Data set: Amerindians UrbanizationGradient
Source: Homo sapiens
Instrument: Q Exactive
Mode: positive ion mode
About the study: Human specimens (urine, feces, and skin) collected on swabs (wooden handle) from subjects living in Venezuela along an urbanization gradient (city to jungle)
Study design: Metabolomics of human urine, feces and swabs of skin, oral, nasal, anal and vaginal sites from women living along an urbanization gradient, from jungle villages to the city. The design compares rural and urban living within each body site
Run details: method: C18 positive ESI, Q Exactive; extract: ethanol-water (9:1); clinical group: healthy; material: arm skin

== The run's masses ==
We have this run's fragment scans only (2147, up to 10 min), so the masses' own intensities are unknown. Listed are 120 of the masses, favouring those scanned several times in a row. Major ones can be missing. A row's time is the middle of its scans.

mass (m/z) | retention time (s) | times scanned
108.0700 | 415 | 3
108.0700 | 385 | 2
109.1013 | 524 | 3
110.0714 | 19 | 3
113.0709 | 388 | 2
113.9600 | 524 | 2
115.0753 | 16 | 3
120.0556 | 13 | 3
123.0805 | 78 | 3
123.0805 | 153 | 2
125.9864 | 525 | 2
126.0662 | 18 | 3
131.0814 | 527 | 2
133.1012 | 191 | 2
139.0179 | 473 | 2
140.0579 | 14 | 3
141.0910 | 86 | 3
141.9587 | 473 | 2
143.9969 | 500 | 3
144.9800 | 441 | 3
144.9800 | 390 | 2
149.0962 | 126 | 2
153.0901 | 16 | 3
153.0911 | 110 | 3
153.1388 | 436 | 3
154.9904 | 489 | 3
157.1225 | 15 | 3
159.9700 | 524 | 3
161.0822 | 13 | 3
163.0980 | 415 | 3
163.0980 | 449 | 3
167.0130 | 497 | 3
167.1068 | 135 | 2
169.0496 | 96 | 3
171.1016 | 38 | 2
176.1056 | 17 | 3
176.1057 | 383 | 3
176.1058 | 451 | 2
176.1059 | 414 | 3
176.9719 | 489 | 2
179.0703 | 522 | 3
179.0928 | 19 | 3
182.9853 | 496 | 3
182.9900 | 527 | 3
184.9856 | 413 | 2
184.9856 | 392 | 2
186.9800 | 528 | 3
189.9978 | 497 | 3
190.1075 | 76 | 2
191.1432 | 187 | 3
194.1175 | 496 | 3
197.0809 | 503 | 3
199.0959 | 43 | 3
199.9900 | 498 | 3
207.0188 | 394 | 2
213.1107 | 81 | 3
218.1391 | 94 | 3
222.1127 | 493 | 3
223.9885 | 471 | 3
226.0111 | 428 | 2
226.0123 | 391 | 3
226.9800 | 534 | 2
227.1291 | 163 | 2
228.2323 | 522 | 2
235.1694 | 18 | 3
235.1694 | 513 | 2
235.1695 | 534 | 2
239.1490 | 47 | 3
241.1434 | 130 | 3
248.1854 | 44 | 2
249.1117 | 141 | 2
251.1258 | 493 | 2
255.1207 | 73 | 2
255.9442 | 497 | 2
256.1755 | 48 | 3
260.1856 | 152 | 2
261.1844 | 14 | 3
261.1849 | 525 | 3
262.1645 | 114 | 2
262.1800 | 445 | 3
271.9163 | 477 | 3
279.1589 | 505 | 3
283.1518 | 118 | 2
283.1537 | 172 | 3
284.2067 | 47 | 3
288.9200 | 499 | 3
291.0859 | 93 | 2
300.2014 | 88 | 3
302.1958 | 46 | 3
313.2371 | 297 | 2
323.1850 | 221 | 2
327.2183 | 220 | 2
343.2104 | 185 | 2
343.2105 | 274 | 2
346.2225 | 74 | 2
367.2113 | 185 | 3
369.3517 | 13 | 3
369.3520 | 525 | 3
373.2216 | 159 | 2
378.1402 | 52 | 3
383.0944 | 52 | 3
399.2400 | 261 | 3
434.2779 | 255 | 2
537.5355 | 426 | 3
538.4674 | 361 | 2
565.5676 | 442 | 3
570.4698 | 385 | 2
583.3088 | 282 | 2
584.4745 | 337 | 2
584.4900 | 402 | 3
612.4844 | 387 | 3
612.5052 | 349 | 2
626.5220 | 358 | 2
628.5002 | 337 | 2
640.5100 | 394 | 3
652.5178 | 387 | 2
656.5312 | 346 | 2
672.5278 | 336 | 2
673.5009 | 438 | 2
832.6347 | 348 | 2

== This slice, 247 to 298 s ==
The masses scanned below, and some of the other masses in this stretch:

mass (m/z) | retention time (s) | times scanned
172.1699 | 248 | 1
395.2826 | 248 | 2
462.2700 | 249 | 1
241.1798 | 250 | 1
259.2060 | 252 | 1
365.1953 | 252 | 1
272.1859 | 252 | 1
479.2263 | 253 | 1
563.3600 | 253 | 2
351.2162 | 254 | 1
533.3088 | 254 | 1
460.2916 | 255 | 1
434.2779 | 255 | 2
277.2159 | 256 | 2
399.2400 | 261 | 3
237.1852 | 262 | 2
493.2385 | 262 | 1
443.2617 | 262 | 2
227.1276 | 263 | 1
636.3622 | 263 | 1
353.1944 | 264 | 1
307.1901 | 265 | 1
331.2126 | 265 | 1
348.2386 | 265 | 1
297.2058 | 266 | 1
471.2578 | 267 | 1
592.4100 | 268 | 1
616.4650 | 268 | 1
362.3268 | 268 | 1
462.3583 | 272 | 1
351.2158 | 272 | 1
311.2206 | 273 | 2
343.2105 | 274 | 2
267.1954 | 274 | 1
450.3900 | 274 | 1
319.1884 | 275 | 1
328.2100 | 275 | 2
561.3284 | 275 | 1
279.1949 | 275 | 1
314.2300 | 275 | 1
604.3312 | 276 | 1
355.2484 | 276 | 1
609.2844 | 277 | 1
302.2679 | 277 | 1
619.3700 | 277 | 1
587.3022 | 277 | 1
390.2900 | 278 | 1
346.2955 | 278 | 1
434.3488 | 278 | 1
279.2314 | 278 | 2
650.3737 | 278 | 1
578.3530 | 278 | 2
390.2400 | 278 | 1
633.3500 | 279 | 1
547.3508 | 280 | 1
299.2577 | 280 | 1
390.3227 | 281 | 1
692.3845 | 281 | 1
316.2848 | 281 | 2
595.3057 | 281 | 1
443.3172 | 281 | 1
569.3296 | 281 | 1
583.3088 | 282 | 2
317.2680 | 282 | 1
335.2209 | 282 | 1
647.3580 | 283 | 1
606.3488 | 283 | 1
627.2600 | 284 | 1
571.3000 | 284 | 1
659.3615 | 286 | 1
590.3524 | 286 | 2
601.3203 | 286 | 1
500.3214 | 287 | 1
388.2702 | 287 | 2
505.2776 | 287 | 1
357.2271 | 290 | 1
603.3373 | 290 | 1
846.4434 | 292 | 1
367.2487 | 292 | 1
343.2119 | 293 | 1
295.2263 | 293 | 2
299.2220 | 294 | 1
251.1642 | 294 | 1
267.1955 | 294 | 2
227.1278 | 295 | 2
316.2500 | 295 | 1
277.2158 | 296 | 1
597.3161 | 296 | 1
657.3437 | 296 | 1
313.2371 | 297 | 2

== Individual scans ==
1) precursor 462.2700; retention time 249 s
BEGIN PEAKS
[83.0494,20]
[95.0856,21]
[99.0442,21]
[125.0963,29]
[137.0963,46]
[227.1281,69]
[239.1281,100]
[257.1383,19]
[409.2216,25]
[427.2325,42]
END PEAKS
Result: Likely formula C22H36O9 ([M+NH4]+, ion C22H40NO9+). Estimated probability 0.93.
Assigned peaks:
83.0494 C5H7O+
95.0856 C7H11+
99.0442 C5H7O2+
137.0963 C9H13O+
227.1281 C12H19O4+
239.1281 C13H19O4+
257.1383 C13H21O5+
409.2216 C22H33O7+ (2 H2O + NH3 lost)
427.2325 C22H35O8+ (H2O + NH3 lost)

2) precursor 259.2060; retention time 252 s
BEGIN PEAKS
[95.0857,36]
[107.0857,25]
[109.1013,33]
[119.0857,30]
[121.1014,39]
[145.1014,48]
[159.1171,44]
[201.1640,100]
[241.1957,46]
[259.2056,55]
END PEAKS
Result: The ion is C18H27O+. Estimated probability 1.00.
Assigned peaks:
95.0857 C7H11+
107.0857 C8H11+
109.1013 C8H13+
119.0857 C9H11+
145.1014 C11H13+
159.1171 C12H15+
201.1640 C15H21+ (C3H6O lost)
241.1957 C18H25+ (H2O lost)
259.2056 C18H27O+ (precursor)

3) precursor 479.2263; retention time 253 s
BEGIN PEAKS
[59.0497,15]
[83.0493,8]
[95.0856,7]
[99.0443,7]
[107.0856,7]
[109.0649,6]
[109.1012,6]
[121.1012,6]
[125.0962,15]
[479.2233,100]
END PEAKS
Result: Ion formula probably C23H36NaO9+. A better scan would help confirm this. Estimated probability 0.72.
Assigned peaks:
59.0497 C3H7O+
83.0493 C5H7O+
95.0856 C7H11+
99.0443 C5H7O2+
107.0856 C8H11+
109.0649 C7H9O+
109.1012 C8H13+
479.2233 C23H36NaO9+ (precursor)

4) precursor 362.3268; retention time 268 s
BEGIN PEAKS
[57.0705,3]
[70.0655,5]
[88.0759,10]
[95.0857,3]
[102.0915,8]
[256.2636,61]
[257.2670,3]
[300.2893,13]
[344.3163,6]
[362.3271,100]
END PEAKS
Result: The ion is C20H44NO4+. Estimated probability 0.98.
Assigned peaks:
57.0705 C4H9+
70.0655 C4H8N+
88.0759 C4H10NO+
95.0857 C7H11+
102.0915 C5H12NO+
256.2636 C16H34NO+
300.2893 C18H38NO2+ (C2H6O2 lost)
344.3163 C20H42NO3+ (H2O lost)
362.3271 C20H44NO4+ (precursor)

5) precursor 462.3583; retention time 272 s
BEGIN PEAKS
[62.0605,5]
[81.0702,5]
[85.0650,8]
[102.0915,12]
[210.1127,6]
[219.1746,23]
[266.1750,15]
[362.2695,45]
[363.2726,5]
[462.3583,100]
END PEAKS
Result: Likely formula C28H47NO4 ([M+H]+, ion C28H48NO4+). Estimated probability 0.95.
Possible structures for C28H47NO4 [M+H]+ (probability):
CC(C)(C)c1cc(CCC(=O)OCCN2C(C)(C)CC(O)CC2(C)C)cc(C(C)(C)C)c1O (in silico): 0.18
CC(C)(C)c1cc(CCC(=O)OC2CC(C)(C)N(CCO)C(C)(C)C2)cc(C(C)(C)C)c1O: 0.06
CCCCc1cc(CCC(=O)OCCN2C(C)(C)CC(O)CC2(C)C)cc(CCCC)c1O: 0.05
not listed: 0.71
Assigned peaks:
62.0605 C2H8NO+
81.0702 C6H9+
85.0650 C5H9O+
102.0915 C5H12NO+
210.1127 C11H16NO3+
219.1746 C15H23O+
266.1750 C15H24NO3+
362.2695 C22H36NO3+
462.3583 C28H48NO4+ (precursor)

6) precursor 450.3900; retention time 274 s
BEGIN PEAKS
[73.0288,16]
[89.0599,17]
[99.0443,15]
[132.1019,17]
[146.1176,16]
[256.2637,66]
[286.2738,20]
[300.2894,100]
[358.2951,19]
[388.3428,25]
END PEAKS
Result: By mass alone: 99.0443 C5H7O2+, 89.0599 C4H9O2+, 73.0288 C3H5O2+. Commonly read as 89.0599 (polyethylene glycol unit), though other structures fit.

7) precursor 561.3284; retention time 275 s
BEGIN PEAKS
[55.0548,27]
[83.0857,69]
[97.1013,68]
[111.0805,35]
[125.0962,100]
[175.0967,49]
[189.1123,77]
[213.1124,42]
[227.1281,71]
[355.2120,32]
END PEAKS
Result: Ion formula probably C28H49O11+.
Assigned peaks:
55.0548 C4H7+
83.0857 C6H11+
97.1013 C7H13+
111.0805 C7H11O+
175.0967 C8H15O4+
189.1123 C9H17O4+
213.1124 C11H17O4+
227.1281 C12H19O4+
355.2120 C19H31O6+

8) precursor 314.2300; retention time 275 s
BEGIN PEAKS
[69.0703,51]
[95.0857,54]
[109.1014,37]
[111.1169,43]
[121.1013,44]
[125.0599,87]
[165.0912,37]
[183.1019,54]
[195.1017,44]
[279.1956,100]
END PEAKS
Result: Ion formula probably C17H32NO4+. Estimated probability 0.71.
Assigned peaks:
69.0703 C5H9+
95.0857 C7H11+
109.1014 C8H13+
111.1169 C8H15+
125.0599 C7H9O2+
165.0912 C10H13O2+
183.1019 C10H15O3+
279.1956 C17H27O3+ (H2O + NH3 lost)

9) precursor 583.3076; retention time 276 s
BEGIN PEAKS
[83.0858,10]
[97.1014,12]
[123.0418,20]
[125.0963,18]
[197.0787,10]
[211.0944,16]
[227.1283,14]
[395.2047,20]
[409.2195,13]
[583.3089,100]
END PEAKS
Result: Ion formula probably C28H48NaO11+. Estimated probability 0.57.
Assigned peaks:
83.0858 C6H11+
97.1014 C7H13+
123.0418 C5H8NaO2+
197.0787 C8H14NaO4+
211.0944 C9H16NaO4+
227.1283 C12H19O4+
409.2195 C20H34NaO7+
583.3089 C28H48NaO11+ (precursor)

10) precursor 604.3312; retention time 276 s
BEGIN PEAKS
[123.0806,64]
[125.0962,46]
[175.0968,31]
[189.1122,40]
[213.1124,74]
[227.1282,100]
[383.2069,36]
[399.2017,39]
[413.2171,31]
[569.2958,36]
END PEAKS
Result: Mass differences fit H2O + NH3 to 569.2958. Candidate ion formulas, none certain: C29H50NO12+ 0.20.

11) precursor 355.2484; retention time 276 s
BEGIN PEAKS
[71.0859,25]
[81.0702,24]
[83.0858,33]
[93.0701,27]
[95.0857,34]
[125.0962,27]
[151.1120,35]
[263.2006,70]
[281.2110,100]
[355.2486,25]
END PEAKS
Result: Likely formula C20H34O5 ([M+H]+, ion C20H35O5+). Estimated probability 0.81.
Assigned peaks:
71.0859 C5H11+
81.0702 C6H9+
83.0858 C6H11+
93.0701 C7H9+
95.0857 C7H11+
151.1120 C10H15O+
263.2006 C17H27O2+ (C3H8O3 lost)
281.2110 C17H29O3+ (C3H6O2 lost)
355.2486 C20H35O5+ (precursor)

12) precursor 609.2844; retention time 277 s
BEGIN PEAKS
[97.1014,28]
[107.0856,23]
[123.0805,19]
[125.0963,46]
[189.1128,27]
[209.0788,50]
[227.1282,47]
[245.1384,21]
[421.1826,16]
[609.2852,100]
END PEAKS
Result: Ion formula probably C29H46NaO12+. This ion alone may not settle the call. Estimated probability 0.56.
Assigned peaks:
97.1014 C7H13+
107.0856 C8H11+
189.1128 C9H17O4+
209.0788 C9H14NaO4+
227.1282 C12H19O4+
245.1384 C12H21O5+
421.1826 C20H30NaO8+
609.2852 C29H46NaO12+ (precursor)

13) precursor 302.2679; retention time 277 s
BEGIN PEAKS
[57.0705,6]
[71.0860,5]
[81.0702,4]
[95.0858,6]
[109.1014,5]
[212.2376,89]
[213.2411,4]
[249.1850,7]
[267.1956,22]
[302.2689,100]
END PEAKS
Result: Likely formula C17H35NO3 ([M+H]+, ion C17H36NO3+). Estimated probability 0.80.
Assigned peaks:
57.0705 C4H9+
71.0860 C5H11+
81.0702 C6H9+
95.0858 C7H11+
109.1014 C8H13+
212.2376 C14H30N+ (C3H6O3 lost)
302.2689 C17H36NO3+ (precursor)

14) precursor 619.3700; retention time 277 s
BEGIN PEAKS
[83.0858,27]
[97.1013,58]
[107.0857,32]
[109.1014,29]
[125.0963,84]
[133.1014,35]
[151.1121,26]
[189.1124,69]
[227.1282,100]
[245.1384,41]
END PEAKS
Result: Ion formula probably C31H55O12+. This ion alone may not settle the call. Estimated probability 0.75.
Assigned peaks:
83.0858 C6H11+
97.1013 C7H13+
107.0857 C8H11+
109.1014 C8H13+
133.1014 C10H13+
151.1121 C10H15O+
189.1124 C9H17O4+
227.1282 C12H19O4+
245.1384 C12H21O5+

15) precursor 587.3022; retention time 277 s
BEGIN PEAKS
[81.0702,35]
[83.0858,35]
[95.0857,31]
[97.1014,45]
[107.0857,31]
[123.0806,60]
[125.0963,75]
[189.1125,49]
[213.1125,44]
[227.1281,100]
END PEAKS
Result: By mass alone: 107.0857 C8H11+, 97.1014 C7H13+, 95.0857 C7H11+, 83.0858 C6H11+, 81.0702 C6H9+. Candidate ion formulas, none certain: C27H48NaO12+ 0.32.

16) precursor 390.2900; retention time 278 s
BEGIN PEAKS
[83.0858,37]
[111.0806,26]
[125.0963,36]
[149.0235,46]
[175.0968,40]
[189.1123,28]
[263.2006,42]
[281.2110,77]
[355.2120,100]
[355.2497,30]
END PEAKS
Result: By mass alone: 83.0858 C6H11+.

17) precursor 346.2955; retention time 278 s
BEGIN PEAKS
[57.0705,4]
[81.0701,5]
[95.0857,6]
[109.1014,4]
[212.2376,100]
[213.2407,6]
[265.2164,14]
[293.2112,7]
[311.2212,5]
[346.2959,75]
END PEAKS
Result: Ion formula probably C19H40NO4+. The call may need more than this one scan. Estimated probability 0.53.
Assigned peaks:
57.0705 C4H9+
81.0701 C6H9+
95.0857 C7H11+
109.1014 C8H13+
212.2376 C14H30N+
265.2164 C17H29O2+
346.2959 C19H40NO4+ (precursor)

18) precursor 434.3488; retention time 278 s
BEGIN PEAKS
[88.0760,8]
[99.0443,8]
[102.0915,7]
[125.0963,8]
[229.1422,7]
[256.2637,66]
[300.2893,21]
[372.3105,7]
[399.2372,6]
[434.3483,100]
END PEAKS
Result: Candidate ion formulas, none certain: C23H48NO6+ 0.84. If right, neutral C23H47NO6, [M+H]+. Assuming C23H48NO6+: peaks explained: 372.3105 C21H42NO4+, 300.2893 C18H38NO2+, 256.2637 C16H34NO+, 102.0915 C5H12NO+, 99.0443 C5H7O2+, 88.0760 C4H10NO+.

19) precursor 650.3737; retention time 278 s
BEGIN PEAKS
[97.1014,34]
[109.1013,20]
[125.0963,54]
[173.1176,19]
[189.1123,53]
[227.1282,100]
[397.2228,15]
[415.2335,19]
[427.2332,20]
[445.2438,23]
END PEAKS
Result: Ion formula probably C31H56NO13+.
Assigned peaks:
97.1014 C7H13+
109.1013 C8H13+
173.1176 C9H17O3+
189.1123 C9H17O4+
227.1282 C12H19O4+
397.2228 C21H33O7+
415.2335 C21H35O8+
427.2332 C22H35O8+
445.2438 C22H37O9+

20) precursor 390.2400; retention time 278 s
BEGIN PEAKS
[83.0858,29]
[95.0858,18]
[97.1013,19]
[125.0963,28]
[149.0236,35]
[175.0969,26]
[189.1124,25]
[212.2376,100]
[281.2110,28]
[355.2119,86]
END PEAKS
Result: By mass alone: 97.1013 C7H13+, 95.0858 C7H11+, 83.0858 C6H11+.

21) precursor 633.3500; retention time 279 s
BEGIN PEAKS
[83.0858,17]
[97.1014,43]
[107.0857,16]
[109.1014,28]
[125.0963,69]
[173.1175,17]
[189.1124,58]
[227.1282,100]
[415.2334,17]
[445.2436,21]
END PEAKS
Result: Ion formula probably C31H53O13+. This ion alone may not settle the call. Estimated probability 0.61.
Assigned peaks:
83.0858 C6H11+
97.1014 C7H13+
107.0857 C8H11+
109.1014 C8H13+
173.1175 C9H17O3+
189.1124 C9H17O4+
227.1282 C12H19O4+
415.2334 C21H35O8+
445.2436 C22H37O9+

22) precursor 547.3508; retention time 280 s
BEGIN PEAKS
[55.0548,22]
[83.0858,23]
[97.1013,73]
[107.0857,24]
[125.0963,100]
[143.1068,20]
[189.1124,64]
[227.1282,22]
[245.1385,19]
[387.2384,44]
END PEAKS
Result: By mass alone: 107.0857 C8H11+, 97.1013 C7H13+, 83.0858 C6H11+, 55.0548 C4H7+. Candidate ion formulas, none certain: C28H51O10+ 0.38; C27H52N2O7P+ 0.15.

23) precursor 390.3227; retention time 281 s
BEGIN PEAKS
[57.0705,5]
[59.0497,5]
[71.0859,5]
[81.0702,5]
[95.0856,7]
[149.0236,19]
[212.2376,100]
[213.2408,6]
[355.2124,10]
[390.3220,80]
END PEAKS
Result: Ion formula probably C21H44NO5+. A better scan would help confirm this. Estimated probability 0.80.
Assigned peaks:
57.0705 C4H9+
59.0497 C3H7O+
71.0859 C5H11+
81.0702 C6H9+
95.0856 C7H11+
212.2376 C14H30N+
390.3220 C21H44NO5+ (precursor)

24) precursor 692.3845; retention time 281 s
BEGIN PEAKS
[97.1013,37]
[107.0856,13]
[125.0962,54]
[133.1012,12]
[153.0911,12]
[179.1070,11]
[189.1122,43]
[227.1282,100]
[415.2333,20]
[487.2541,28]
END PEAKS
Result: Likely formula C33H54O14 ([M+NH4]+, ion C33H58NO14+). A better scan would help confirm this. Estimated probability 0.77.
Assigned peaks:
97.1013 C7H13+
107.0856 C8H11+
133.1012 C10H13+
153.0911 C9H13O2+
179.1070 C11H15O2+
189.1122 C9H17O4+
227.1282 C12H19O4+
415.2333 C21H35O8+
487.2541 C24H39O10+

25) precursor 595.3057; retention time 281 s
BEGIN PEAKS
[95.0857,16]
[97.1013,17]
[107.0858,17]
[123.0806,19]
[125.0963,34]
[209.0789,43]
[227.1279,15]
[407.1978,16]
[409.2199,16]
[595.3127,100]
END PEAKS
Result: By mass alone: 107.0858 C8H11+, 97.1013 C7H13+, 95.0857 C7H11+.

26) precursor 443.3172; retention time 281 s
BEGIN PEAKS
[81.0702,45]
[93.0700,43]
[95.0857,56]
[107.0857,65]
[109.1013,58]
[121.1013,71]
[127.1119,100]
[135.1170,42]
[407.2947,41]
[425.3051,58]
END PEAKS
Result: The ion is C28H43O4+. A better scan would help confirm this. Estimated probability 0.94.
Assigned peaks:
81.0702 C6H9+
93.0700 C7H9+
95.0857 C7H11+
107.0857 C8H11+
109.1013 C8H13+
127.1119 C8H15O+
135.1170 C10H15+
407.2947 C28H39O2+ (2 H2O lost)
425.3051 C28H41O3+ (H2O lost)

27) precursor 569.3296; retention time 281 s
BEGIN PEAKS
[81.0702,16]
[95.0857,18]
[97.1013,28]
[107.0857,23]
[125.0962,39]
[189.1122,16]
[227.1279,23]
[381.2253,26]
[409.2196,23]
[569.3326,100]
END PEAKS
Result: Ion formula probably C28H50NaO10+.
Assigned peaks:
81.0702 C6H9+
95.0857 C7H11+
97.1013 C7H13+
107.0857 C8H11+
189.1122 C9H17O4+
227.1279 C12H19O4+
381.2253 C19H34NaO6+
409.2196 C20H34NaO7+
569.3326 C28H50NaO10+ (precursor)

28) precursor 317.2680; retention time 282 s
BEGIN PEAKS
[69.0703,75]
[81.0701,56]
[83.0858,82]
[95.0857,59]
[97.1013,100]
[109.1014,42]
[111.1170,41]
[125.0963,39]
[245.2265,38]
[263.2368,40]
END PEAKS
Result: [M+H]+ of C18H36O4; probably 9,10-Dihydroxystearic acid, CCCCCCCCC(O)C(O)CCCCCCCC(=O)O or a near isomer. Estimated probability 0.82. Class: Fatty Acyls.
Assigned peaks:
69.0703 C5H9+
81.0701 C6H9+
83.0858 C6H11+
95.0857 C7H11+
97.1013 C7H13+
109.1014 C8H13+
111.1170 C8H15+
245.2265 C18H29+
263.2368 C18H31O+ (3 H2O lost)

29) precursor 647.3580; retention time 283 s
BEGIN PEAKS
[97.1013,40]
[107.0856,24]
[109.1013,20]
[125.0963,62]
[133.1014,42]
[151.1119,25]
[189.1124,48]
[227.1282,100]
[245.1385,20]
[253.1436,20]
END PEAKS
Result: By mass alone: 133.1014 C10H13+, 109.1013 C8H13+, 107.0856 C8H11+, 97.1013 C7H13+. Candidate ion formulas, none certain: C39H51O8+ 0.40.

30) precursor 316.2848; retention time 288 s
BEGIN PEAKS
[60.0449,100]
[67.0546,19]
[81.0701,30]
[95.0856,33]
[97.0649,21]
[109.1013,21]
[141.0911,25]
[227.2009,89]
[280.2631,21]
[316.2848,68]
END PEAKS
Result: Likely formula C18H37NO3 ([M+H]+, ion C18H38NO3+). Estimated probability 0.77.
Assigned peaks:
60.0449 C2H6NO+
67.0546 C5H7+
81.0701 C6H9+
95.0856 C7H11+
97.0649 C6H9O+
109.1013 C8H13+
141.0911 C8H13O2+
227.2009 C14H27O2+ (C4H11NO lost)
280.2631 C18H34NO+ (2 H2O lost)
316.2848 C18H38NO3+ (precursor)

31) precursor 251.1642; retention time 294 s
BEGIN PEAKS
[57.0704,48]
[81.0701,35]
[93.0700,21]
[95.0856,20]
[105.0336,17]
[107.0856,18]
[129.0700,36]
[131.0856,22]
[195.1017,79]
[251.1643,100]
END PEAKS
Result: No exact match. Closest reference: Nootkatone, C=C(C)C1CCC2=CC(=O)CC(C)C2(C)C1 ([M+H]+ 219.1743), shifted by +31.9898 (+O2). Likely C15H22O3, observed as [M+H]+. Treat the relationship as a lead only.
Assigned peaks:
57.0704 C4H9+
81.0701 C6H9+
93.0700 C7H9+
95.0856 C7H11+
107.0856 C8H11+
129.0700 C10H9+
131.0856 C10H11+
195.1017 C11H15O3+ (C4H8 lost)
251.1643 C15H23O3+ (precursor)

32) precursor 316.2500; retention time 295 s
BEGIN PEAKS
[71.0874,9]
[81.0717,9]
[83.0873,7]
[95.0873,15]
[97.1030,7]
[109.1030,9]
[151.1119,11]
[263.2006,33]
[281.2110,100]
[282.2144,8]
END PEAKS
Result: Candidate ion formulas, none certain: C17H34NO4+ 0.09.

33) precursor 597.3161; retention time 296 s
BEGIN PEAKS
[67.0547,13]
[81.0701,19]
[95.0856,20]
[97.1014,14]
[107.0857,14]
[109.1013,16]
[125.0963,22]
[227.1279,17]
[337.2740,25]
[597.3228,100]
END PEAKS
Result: By mass alone: 109.1013 C8H13+, 107.0857 C8H11+, 97.1014 C7H13+, 95.0856 C7H11+, 81.0701 C6H9+, 67.0547 C5H7+.

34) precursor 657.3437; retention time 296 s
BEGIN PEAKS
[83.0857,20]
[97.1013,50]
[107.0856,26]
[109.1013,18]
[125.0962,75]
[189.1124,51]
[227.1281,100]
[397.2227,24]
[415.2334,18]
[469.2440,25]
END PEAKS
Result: Ion formula probably C31H54NaO13+. This ion alone may not settle the call. Estimated probability 0.56.
Assigned peaks:
83.0857 C6H11+
97.1013 C7H13+
107.0856 C8H11+
109.1013 C8H13+
189.1124 C9H17O4+
227.1281 C12H19O4+
397.2227 C21H33O7+
415.2334 C21H35O8+

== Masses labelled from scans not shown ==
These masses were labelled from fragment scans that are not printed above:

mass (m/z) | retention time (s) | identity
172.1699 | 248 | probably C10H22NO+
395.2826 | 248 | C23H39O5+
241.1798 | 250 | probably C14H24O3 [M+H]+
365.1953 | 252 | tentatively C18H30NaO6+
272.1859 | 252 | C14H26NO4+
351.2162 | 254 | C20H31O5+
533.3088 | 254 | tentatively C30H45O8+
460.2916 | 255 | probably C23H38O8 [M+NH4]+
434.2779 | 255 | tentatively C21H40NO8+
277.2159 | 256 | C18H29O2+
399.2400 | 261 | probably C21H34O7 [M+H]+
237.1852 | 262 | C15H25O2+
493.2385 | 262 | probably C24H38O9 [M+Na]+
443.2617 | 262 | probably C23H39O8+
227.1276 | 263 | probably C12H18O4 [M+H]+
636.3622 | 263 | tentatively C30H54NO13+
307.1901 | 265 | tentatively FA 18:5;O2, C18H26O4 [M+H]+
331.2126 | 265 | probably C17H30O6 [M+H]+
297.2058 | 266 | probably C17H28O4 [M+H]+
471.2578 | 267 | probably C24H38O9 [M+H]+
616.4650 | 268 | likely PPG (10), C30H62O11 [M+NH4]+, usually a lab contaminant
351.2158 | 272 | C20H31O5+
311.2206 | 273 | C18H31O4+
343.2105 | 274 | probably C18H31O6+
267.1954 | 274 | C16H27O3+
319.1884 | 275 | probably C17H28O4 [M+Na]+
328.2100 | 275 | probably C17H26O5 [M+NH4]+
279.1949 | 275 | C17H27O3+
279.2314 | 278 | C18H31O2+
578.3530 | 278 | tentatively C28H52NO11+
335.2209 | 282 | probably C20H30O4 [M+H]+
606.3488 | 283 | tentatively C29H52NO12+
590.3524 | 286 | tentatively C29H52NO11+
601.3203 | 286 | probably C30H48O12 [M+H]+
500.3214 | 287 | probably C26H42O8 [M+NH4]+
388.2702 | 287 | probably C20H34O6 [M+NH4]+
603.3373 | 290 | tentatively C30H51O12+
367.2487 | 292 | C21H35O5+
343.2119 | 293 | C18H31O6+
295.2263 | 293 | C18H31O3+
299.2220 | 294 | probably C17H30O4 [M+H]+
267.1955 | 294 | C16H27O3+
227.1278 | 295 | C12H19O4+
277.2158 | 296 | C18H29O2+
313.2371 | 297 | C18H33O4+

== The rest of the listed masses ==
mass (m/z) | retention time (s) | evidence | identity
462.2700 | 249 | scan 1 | probably C22H36O9 [M+NH4]+
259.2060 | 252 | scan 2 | C18H27O+
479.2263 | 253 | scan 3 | tentatively C23H36NaO9+
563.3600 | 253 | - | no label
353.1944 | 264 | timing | probably [M+Na]+ of the molecule that gives 331.2126 (C17H30O6)
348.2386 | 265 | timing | probably [M+NH4]+ of the molecule that gives 331.2126 (C17H30O6)
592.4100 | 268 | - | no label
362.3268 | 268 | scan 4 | C20H44NO4+
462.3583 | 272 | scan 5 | probably C28H47NO4 [M+H]+
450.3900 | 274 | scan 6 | no label
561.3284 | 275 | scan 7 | tentatively C28H49O11+
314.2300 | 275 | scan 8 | tentatively C17H32NO4+
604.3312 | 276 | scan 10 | no label
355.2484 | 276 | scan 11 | probably C20H34O5 [M+H]+
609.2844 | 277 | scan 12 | tentatively C29H46NaO12+
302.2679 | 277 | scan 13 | probably C17H35NO3 [M+H]+
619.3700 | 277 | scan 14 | tentatively C31H55O12+
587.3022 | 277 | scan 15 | no label
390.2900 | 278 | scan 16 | no label
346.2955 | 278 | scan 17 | tentatively C19H40NO4+
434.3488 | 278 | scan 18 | no label
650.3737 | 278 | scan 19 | tentatively C31H56NO13+
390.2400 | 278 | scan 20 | no label
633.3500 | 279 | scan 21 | tentatively C31H53O13+
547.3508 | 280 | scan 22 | no label
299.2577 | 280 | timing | probably [M+H-H2O]+ of the molecule that gives 317.2680 (likely 9,10-Dihydroxystearic acid or an isomer)
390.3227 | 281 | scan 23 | tentatively C21H44NO5+
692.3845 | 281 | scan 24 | probably C33H54O14 [M+NH4]+
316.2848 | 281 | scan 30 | probably C18H37NO3 [M+H]+
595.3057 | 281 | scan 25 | no label
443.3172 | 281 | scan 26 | probably C28H43O4+
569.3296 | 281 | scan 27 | tentatively C28H50NaO10+
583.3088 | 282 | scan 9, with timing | tentatively C28H48NaO11+, though it may just be [M+H-H2O]+ of the molecule that gives 601.3203 (C30H48O12)
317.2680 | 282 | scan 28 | likely 9,10-Dihydroxystearic acid or an isomer, C18H36O4 [M+H]+
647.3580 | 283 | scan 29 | no label
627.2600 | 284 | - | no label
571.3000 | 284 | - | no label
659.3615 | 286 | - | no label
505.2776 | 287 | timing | probably [M+Na]+ of the molecule that gives 500.3214 (C26H42O8)
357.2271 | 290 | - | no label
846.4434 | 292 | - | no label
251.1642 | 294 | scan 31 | probably C15H22O3 [M+H]+
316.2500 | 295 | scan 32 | no label
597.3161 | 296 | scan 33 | no label
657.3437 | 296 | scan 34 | tentatively C31H54NaO13+

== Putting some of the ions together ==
- At 265 s, 3 masses probably come from one molecule, C17H30O6: 331.2126 [M+H]+, 353.1944 [M+Na]+ and 348.2386 [M+NH4]+.
- At 282 s, 2 masses probably come from one molecule, likely 9,10-Dihydroxystearic acid or an isomer (C18H36O4): 317.2680 [M+H]+ and 299.2577 [M+H-H2O]+.
- At 287 s, 2 masses probably come from one molecule, C26H42O8: 500.3214 [M+NH4]+ and 505.2776 [M+Na]+.